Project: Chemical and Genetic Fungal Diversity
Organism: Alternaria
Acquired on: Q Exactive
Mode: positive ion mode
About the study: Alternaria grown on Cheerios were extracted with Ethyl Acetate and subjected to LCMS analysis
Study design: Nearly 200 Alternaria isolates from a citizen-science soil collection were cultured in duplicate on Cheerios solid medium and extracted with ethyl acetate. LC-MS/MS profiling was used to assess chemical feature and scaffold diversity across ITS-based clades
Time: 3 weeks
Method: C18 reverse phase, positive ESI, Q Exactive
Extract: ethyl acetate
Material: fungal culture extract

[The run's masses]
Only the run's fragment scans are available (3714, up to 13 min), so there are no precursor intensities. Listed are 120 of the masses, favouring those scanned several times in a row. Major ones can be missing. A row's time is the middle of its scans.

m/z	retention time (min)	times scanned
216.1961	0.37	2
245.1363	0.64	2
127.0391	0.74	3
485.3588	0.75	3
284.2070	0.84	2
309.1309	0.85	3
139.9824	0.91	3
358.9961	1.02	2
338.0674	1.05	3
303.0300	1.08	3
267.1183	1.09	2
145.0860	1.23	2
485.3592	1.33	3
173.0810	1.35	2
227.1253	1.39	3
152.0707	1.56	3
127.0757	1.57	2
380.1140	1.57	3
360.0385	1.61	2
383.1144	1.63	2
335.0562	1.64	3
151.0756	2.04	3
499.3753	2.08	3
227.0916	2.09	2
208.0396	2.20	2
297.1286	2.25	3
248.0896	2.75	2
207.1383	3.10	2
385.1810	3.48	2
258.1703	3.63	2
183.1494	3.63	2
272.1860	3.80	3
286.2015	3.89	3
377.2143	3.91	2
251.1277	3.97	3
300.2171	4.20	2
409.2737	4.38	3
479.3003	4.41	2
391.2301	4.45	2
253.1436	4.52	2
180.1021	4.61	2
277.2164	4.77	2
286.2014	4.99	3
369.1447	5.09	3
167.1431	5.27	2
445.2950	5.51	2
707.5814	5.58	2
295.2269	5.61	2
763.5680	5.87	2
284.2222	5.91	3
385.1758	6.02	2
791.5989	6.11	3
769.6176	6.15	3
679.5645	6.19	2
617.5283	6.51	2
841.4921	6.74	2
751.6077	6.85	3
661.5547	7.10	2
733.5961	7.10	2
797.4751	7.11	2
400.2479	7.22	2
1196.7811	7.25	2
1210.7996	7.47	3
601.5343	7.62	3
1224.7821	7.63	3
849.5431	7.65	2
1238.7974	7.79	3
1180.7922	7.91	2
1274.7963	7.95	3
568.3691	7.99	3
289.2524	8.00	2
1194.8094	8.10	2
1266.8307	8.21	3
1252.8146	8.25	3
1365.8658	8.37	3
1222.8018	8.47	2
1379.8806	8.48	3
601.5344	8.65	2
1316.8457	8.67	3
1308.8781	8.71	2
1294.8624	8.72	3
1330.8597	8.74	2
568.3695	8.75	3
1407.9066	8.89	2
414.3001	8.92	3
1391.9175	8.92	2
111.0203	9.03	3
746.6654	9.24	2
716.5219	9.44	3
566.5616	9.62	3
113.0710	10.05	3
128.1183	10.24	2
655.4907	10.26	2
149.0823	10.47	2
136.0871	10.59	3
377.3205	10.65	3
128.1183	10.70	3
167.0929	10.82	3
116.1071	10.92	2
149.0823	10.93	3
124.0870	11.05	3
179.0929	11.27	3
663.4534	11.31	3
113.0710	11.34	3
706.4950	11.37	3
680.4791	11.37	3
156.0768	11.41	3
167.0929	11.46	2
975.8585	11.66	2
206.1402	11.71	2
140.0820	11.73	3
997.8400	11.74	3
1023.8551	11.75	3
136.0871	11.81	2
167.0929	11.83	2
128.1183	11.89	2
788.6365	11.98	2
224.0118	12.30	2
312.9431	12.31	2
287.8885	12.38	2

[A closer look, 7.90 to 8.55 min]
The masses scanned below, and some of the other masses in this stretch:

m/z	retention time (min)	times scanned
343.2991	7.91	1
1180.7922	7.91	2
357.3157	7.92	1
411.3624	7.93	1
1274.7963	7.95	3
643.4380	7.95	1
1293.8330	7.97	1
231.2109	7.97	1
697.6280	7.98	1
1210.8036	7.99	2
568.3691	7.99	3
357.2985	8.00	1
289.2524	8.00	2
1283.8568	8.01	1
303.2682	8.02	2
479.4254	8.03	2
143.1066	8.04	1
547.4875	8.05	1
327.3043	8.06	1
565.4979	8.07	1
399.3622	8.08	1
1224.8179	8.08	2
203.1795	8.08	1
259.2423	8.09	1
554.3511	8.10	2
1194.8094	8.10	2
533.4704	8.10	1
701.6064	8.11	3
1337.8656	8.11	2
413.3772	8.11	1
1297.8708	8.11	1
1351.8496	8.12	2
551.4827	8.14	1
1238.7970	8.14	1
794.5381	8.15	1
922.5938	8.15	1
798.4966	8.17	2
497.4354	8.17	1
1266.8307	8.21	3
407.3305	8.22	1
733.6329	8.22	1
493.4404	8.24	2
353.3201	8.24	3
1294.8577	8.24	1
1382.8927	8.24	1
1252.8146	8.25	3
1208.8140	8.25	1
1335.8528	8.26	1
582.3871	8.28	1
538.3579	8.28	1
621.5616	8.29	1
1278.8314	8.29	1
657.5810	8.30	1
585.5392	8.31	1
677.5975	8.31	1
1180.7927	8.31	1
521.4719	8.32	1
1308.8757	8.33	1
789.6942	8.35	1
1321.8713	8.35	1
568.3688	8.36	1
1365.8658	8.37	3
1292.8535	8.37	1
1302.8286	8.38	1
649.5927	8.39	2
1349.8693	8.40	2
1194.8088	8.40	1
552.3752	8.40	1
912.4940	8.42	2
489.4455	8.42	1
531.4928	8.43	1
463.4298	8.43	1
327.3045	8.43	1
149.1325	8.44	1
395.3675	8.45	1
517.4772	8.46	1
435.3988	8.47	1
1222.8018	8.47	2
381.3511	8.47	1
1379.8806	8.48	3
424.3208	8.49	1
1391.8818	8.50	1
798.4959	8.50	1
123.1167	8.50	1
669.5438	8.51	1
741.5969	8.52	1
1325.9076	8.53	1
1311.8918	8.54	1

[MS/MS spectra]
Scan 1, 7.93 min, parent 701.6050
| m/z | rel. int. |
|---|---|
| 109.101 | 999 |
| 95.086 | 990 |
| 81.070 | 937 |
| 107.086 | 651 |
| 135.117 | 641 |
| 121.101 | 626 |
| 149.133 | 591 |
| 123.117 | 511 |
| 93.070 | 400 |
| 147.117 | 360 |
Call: Low-mass fragments fit 149.133 C11H17+, 109.101 C8H13+, 107.086 C8H11+, 95.086 C7H11+, 93.070 C7H9+, 81.070 C6H9+. Tentative formulas, best first: C40H81N2O7+ 0.25. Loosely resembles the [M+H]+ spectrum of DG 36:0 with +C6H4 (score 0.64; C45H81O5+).

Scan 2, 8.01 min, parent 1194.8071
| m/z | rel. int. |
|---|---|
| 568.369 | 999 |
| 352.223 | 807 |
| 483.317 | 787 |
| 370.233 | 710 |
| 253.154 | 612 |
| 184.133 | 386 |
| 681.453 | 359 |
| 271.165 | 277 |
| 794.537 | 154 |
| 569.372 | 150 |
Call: Unassigned.

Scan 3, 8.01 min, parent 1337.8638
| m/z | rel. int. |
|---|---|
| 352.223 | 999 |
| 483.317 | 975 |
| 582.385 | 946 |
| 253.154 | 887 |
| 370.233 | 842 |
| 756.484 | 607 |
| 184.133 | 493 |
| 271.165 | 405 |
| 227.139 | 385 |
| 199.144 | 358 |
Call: Not annotated.

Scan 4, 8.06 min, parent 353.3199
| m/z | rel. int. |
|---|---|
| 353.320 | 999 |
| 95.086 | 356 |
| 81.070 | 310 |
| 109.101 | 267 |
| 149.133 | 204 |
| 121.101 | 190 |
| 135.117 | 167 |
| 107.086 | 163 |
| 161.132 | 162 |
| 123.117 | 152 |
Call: Ion formula probably C26H41+.
Peak formulas, by exact mass:
- 81.070 C6H9+
- 95.086 C7H11+
- 107.086 C8H11+
- 109.101 C8H13+
- 149.133 C11H17+
- 161.132 C12H17+ (loss of C14H24)
- 353.320 precursor

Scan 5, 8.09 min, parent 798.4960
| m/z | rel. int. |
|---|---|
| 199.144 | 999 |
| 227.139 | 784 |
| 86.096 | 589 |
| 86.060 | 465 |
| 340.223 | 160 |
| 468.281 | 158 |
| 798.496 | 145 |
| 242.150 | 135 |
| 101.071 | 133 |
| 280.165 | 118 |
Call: Ion C38H68N7O11+, likely [M+H]+ of C38H67N7O11; structure open.
Peak formulas, by exact mass:
- 86.060 C4H8NO+
- 86.096 C5H12N+
- 101.071 C4H9N2O+
- 199.144 C10H19N2O2+
- 227.139 C11H19N2O3+
- 242.150 C11H20N3O3+
- 280.165 C14H22N3O3+
- 340.223 C17H30N3O4+
- 798.496 precursor

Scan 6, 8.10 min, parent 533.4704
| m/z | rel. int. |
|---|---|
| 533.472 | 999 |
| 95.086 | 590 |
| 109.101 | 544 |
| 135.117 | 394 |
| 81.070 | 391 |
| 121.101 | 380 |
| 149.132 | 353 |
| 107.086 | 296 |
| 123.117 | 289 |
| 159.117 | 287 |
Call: Tentative formulas, best first: C38H61O+ 0.75; C31H66O4P+ 0.11. If C38H61O+: fragment formulas: 159.117 C12H15+, 149.132 C11H17+, 109.101 C8H13+, 107.086 C8H11+, 95.086 C7H11+, 81.070 C6H9+.

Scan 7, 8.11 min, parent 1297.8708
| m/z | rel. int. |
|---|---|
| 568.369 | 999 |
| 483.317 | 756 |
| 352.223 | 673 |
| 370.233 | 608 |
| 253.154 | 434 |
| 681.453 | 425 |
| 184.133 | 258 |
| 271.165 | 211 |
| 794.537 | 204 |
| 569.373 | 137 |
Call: Unknown.

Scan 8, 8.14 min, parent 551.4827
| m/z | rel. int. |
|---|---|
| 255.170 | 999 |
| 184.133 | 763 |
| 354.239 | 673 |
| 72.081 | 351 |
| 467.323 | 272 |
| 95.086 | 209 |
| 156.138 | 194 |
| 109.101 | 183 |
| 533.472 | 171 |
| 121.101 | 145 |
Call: Neutral losses: H2O to 533.472. Low-mass fragments fit 156.138 C9H18NO+, 109.101 C8H13+, 95.086 C7H11+, 72.081 C4H10N+.

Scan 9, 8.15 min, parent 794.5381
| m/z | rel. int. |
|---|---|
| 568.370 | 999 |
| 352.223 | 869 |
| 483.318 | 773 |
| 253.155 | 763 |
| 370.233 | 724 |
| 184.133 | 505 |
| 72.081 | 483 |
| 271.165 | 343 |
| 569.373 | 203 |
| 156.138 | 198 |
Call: Ion C40H72N7O9+, likely [M+H]+ of C40H71N7O9; structure open.
Peak formulas, by exact mass:
- 72.081 C4H10N+
- 156.138 C9H18NO+
- 184.133 C10H18NO2+
- 253.155 C13H21N2O3+
- 271.165 C13H23N2O4+
- 352.223 C18H30N3O4+
- 370.233 C18H32N3O5+
- 483.318 C24H43N4O6+
- 568.370 C28H50N5O7+

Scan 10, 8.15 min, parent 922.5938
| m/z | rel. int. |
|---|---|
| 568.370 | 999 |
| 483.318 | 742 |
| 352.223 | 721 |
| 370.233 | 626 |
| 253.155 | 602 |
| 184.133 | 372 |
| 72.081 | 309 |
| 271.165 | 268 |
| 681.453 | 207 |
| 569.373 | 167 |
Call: Low-mass fragments fit 72.081 C4H10N+.

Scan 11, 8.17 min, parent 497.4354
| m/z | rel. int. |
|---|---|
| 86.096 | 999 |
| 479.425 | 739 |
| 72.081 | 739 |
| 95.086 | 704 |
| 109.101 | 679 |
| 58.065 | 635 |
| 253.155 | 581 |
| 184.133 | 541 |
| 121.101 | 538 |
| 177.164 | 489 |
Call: Neutral losses: H2O to 479.425. Low-mass fragments fit 109.101 C8H13+, 95.086 C7H11+, 86.096 C5H12N+, 72.081 C4H10N+, 58.065 C3H8N+. Often a marker: 86.096 (leucine or isoleucine immonium); isomers are possible.

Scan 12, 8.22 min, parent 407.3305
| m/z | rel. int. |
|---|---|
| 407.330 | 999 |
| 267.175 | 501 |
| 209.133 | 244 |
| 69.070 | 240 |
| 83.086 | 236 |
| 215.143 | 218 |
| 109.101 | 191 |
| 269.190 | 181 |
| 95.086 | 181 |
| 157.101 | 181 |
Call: Ion formula probably C29H43O+. This spectrum alone may not be enough to confirm it.
Peak formulas, by exact mass:
- 69.070 C5H9+
- 83.086 C6H11+
- 95.086 C7H11+
- 109.101 C8H13+
- 157.101 C12H13+
- 209.133 C16H17+ (loss of C13H26O)
- 215.143 C15H19O+ (loss of C14H24)
- 267.175 C19H23O+ (loss of C10H20)
- 269.190 C19H25O+ (loss of C10H18)
- 407.330 precursor

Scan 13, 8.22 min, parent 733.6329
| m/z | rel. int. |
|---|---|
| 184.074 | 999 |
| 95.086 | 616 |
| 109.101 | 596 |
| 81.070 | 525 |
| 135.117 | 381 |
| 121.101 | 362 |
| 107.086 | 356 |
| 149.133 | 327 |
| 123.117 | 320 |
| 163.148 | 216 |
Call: Low-mass fragments fit 163.148 C12H19+, 149.133 C11H17+, 109.101 C8H13+, 107.086 C8H11+, 95.086 C7H11+, 81.070 C6H9+.

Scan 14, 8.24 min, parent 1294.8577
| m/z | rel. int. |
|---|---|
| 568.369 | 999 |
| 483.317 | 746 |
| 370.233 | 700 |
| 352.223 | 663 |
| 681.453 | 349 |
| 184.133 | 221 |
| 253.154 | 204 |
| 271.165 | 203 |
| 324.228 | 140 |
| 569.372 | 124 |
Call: Not annotated.

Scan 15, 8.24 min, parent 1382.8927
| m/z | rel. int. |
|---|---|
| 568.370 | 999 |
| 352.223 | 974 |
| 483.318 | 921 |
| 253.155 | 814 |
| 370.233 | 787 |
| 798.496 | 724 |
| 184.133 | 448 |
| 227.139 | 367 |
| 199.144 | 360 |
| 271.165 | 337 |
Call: Unknown.

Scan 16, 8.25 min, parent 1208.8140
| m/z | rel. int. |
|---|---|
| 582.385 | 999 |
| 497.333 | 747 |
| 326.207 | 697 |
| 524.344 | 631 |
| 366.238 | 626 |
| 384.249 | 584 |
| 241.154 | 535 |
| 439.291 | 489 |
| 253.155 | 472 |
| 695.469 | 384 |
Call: Unknown.

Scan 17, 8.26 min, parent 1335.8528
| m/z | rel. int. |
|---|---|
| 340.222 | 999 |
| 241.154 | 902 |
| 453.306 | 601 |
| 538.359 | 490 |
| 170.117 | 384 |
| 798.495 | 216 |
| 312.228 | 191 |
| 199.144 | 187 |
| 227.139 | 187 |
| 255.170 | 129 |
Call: Ion formula probably C78H120NaO16+. This ion alone may not settle the call.

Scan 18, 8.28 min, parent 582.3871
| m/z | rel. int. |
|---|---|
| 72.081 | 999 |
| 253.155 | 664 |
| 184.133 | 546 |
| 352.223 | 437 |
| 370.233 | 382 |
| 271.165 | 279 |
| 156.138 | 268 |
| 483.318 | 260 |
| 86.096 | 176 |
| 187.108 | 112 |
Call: Low-mass fragments fit 156.138 C9H18NO+, 86.096 C5H12N+, 72.081 C4H10N+. Often a marker: 86.096 (leucine or isoleucine immonium); isomers are possible.

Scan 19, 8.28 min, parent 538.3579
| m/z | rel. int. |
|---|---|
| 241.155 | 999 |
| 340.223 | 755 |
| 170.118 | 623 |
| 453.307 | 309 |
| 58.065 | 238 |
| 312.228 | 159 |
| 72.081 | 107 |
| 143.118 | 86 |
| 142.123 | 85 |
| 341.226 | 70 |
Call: Low-mass fragments fit 170.118 C9H16NO2+, 143.118 C7H15N2O+, 142.123 C8H16NO+, 72.081 C4H10N+, 58.065 C3H8N+.

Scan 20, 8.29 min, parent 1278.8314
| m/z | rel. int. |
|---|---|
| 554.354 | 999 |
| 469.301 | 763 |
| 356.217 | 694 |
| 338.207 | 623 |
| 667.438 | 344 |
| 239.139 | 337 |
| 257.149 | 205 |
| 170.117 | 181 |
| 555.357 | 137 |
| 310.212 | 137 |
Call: Low-mass fragments fit 170.117 C9H16NO2+.

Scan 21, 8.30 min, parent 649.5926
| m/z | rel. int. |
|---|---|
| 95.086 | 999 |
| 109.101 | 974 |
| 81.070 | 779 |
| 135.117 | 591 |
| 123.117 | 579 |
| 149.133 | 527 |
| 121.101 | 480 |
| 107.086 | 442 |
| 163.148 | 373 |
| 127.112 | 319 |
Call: Tentatively the lipid CE 18:2 (C45H76O2, [M+H]+). This scan alone may not settle the call.
Peak formulas, by exact mass:
- 81.070 C6H9+
- 95.086 C7H11+
- 107.086 C8H11+
- 109.101 C8H13+
- 127.112 C8H15O+
- 149.133 C11H17+
- 163.148 C12H19+

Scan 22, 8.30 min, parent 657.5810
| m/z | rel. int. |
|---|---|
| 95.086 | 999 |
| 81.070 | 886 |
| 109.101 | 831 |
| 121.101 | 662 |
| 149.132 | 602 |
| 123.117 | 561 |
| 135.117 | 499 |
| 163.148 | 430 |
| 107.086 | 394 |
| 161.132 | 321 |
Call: Tentative formulas, best first: C43H77O4+ 0.82. If right, neutral C43H76O4, [M+H]+. If C43H77O4+: fragments: 163.148 C12H19+, 161.132 C12H17+, 149.132 C11H17+, 109.101 C8H13+, 107.086 C8H11+, 95.086 C7H11+, 81.070 C6H9+.

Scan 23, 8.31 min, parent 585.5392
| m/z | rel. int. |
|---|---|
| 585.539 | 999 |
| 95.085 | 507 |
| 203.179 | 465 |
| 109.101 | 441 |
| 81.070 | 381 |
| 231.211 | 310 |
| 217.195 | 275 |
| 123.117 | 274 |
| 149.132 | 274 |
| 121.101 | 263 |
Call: Tentative formulas, best first: C43H69+ 0.86. If C43H69+: fragment formulas: 231.211 C17H27+, 217.195 C16H25+, 203.179 C15H23+, 149.132 C11H17+, 109.101 C8H13+, 95.085 C7H11+, 81.070 C6H9+.

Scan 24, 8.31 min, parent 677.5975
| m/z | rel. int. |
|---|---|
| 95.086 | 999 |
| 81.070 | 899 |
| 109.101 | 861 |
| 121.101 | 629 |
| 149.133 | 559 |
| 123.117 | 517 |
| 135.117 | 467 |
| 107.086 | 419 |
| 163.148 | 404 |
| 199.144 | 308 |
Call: Low-mass fragments fit 163.148 C12H19+, 149.133 C11H17+, 109.101 C8H13+, 107.086 C8H11+, 95.086 C7H11+, 81.070 C6H9+. Tentative formulas, best first: C45H77N2O2+ 0.32.

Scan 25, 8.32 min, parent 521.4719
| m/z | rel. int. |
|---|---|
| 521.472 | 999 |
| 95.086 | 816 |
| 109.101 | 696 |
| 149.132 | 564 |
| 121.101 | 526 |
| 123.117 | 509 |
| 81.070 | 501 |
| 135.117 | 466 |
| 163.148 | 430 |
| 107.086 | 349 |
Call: Ion formula probably C37H61O+.
Peak formulas, by exact mass:
- 81.070 C6H9+
- 95.086 C7H11+
- 107.086 C8H11+
- 109.101 C8H13+
- 149.132 C11H17+
- 163.148 C12H19+
- 521.472 precursor

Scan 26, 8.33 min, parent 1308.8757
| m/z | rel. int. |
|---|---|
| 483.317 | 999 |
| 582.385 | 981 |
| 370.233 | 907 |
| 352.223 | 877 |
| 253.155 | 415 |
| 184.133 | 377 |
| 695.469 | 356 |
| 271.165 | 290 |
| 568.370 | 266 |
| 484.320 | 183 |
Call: No confident match or formula.

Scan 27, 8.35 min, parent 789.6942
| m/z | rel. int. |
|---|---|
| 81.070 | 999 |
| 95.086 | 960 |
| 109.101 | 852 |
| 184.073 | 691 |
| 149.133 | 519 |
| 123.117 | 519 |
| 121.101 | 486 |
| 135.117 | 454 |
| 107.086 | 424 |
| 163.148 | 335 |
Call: Low-mass fragments fit 163.148 C12H19+, 149.133 C11H17+, 109.101 C8H13+, 107.086 C8H11+, 95.086 C7H11+, 81.070 C6H9+.

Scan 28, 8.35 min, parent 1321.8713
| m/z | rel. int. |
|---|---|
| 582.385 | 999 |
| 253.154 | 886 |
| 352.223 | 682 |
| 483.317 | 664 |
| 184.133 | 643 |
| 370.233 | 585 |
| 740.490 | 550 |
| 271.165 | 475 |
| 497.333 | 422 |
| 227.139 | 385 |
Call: Ion formula probably C65H117N12O16+.
Peak formulas, by exact mass:
- 184.133 C10H18NO2+
- 227.139 C11H19N2O3+
- 253.154 C13H21N2O3+
- 271.165 C13H23N2O4+
- 352.223 C18H30N3O4+
- 370.233 C18H32N3O5+

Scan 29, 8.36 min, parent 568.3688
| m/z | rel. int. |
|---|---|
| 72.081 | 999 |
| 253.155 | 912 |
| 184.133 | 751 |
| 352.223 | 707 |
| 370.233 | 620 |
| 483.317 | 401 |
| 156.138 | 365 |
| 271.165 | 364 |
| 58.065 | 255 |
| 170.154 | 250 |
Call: Low-mass fragments fit 170.154 C10H20NO+, 156.138 C9H18NO+, 72.081 C4H10N+, 58.065 C3H8N+.

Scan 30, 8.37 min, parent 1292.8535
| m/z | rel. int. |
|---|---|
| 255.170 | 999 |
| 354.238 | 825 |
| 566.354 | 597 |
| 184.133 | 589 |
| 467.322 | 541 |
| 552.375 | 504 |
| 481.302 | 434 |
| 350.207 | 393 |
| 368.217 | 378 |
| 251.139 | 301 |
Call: Unassigned.

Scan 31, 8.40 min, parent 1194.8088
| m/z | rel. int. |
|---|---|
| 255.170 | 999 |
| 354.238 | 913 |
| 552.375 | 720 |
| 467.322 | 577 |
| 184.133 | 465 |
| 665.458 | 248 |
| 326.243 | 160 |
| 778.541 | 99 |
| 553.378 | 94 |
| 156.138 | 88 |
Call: Low-mass fragments fit 156.138 C9H18NO+.

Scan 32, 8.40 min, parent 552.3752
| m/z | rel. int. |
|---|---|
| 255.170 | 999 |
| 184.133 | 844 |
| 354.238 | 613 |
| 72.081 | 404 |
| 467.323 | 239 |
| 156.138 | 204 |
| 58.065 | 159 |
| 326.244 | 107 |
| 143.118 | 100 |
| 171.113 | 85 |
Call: Low-mass fragments fit 171.113 C8H15N2O2+, 156.138 C9H18NO+, 143.118 C7H15N2O+, 72.081 C4H10N+, 58.065 C3H8N+. Tentative formulas, best first: C28H50N5O6+ 0.41.

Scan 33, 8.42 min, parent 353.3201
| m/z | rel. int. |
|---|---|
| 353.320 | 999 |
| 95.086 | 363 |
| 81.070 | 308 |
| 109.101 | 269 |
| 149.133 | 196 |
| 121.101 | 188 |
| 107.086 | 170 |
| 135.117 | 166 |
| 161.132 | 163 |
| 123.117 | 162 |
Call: Ion formula probably C26H41+.
Peak formulas, by exact mass:
- 81.070 C6H9+
- 95.086 C7H11+
- 107.086 C8H11+
- 109.101 C8H13+
- 149.133 C11H17+
- 161.132 C12H17+ (loss of C14H24)
- 353.320 precursor

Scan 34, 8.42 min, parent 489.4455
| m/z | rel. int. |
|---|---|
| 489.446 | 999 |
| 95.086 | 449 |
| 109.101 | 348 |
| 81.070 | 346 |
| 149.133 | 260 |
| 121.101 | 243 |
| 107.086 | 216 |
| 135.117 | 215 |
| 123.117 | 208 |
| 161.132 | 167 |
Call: Tentative formulas, best first: C36H57+ 0.84. If C36H57+: assigned product ions: 161.132 C12H17+, 149.133 C11H17+, 109.101 C8H13+, 107.086 C8H11+, 95.086 C7H11+, 81.070 C6H9+.

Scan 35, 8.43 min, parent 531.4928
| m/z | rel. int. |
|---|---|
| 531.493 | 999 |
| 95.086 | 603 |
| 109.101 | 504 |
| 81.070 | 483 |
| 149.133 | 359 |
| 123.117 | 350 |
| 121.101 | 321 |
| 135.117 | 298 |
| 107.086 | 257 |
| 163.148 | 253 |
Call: Tentative formulas, best first: C39H63+ 0.83. If C39H63+: assigned ions: 163.148 C12H19+, 149.133 C11H17+, 109.101 C8H13+, 107.086 C8H11+, 95.086 C7H11+, 81.070 C6H9+.

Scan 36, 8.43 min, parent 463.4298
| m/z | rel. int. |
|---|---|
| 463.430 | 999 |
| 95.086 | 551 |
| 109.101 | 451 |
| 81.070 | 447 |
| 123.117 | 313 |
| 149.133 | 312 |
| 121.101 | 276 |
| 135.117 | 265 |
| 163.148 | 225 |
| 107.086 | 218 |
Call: Tentative formulas, best first: C34H55+ 0.85. If C34H55+: fragments: 163.148 C12H19+, 149.133 C11H17+, 109.101 C8H13+, 107.086 C8H11+, 95.086 C7H11+, 81.070 C6H9+.

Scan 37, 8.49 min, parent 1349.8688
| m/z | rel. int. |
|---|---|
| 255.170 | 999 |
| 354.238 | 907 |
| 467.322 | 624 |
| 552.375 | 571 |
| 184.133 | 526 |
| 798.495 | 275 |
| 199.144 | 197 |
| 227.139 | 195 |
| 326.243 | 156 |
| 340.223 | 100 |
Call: Unknown.

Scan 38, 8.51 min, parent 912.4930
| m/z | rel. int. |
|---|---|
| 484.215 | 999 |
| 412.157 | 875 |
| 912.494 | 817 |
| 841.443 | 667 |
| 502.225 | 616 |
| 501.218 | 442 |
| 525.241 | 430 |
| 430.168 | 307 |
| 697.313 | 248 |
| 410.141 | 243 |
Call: Not annotated.

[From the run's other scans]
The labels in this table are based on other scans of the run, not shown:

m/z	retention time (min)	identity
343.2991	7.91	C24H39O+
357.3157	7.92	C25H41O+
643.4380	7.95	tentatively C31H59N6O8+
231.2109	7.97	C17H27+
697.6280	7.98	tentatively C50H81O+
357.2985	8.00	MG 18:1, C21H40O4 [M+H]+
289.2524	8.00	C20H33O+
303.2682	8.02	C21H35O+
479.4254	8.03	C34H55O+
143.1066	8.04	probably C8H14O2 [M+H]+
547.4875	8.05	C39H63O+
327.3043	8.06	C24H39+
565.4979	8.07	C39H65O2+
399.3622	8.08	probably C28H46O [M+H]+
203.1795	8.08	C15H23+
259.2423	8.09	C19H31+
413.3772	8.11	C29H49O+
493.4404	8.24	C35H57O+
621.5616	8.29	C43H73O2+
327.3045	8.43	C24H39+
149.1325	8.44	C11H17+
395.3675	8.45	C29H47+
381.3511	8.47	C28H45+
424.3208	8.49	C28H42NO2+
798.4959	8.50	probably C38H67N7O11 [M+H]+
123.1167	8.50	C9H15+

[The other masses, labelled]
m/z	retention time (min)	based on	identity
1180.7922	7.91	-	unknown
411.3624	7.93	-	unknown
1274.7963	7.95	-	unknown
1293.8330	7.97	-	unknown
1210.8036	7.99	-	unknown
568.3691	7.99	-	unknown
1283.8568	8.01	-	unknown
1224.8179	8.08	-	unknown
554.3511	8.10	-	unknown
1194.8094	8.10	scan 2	unknown
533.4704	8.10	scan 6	unknown
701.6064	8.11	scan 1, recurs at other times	unknown (perhaps background, or a peak's tail)
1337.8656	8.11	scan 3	unknown
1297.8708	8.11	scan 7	unknown
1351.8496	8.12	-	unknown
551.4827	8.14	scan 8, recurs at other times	unknown (perhaps background, or a peak's tail)
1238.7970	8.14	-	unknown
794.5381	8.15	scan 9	probably C40H71N7O9 [M+H]+
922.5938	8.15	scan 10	unknown
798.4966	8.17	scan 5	probably C38H67N7O11 [M+H]+
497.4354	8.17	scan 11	unknown
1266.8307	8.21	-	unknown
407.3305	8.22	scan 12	tentatively C29H43O+
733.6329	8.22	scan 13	unknown
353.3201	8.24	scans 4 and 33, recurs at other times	tentatively C26H41+ (perhaps background, or a peak's tail)
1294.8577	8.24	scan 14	unknown
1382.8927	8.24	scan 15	unknown
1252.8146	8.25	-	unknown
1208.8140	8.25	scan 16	unknown
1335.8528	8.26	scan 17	tentatively C78H120NaO16+
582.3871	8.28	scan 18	unknown
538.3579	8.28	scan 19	unknown
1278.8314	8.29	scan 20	unknown
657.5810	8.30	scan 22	unknown
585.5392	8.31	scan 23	unknown
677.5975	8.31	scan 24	unknown
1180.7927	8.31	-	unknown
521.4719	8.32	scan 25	tentatively C37H61O+
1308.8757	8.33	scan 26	unknown
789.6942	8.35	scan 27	unknown
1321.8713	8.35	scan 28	tentatively C65H117N12O16+
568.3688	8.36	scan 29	unknown
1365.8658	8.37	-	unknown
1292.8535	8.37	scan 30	unknown
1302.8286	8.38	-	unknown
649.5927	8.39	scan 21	tentatively CE 18:2, C45H76O2 [M+H]+
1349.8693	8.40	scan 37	unknown
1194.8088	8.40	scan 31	unknown
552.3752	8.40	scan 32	unknown
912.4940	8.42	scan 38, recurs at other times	unknown (perhaps background, or a peak's tail)
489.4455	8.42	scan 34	unknown
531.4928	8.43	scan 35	unknown
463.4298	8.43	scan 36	unknown
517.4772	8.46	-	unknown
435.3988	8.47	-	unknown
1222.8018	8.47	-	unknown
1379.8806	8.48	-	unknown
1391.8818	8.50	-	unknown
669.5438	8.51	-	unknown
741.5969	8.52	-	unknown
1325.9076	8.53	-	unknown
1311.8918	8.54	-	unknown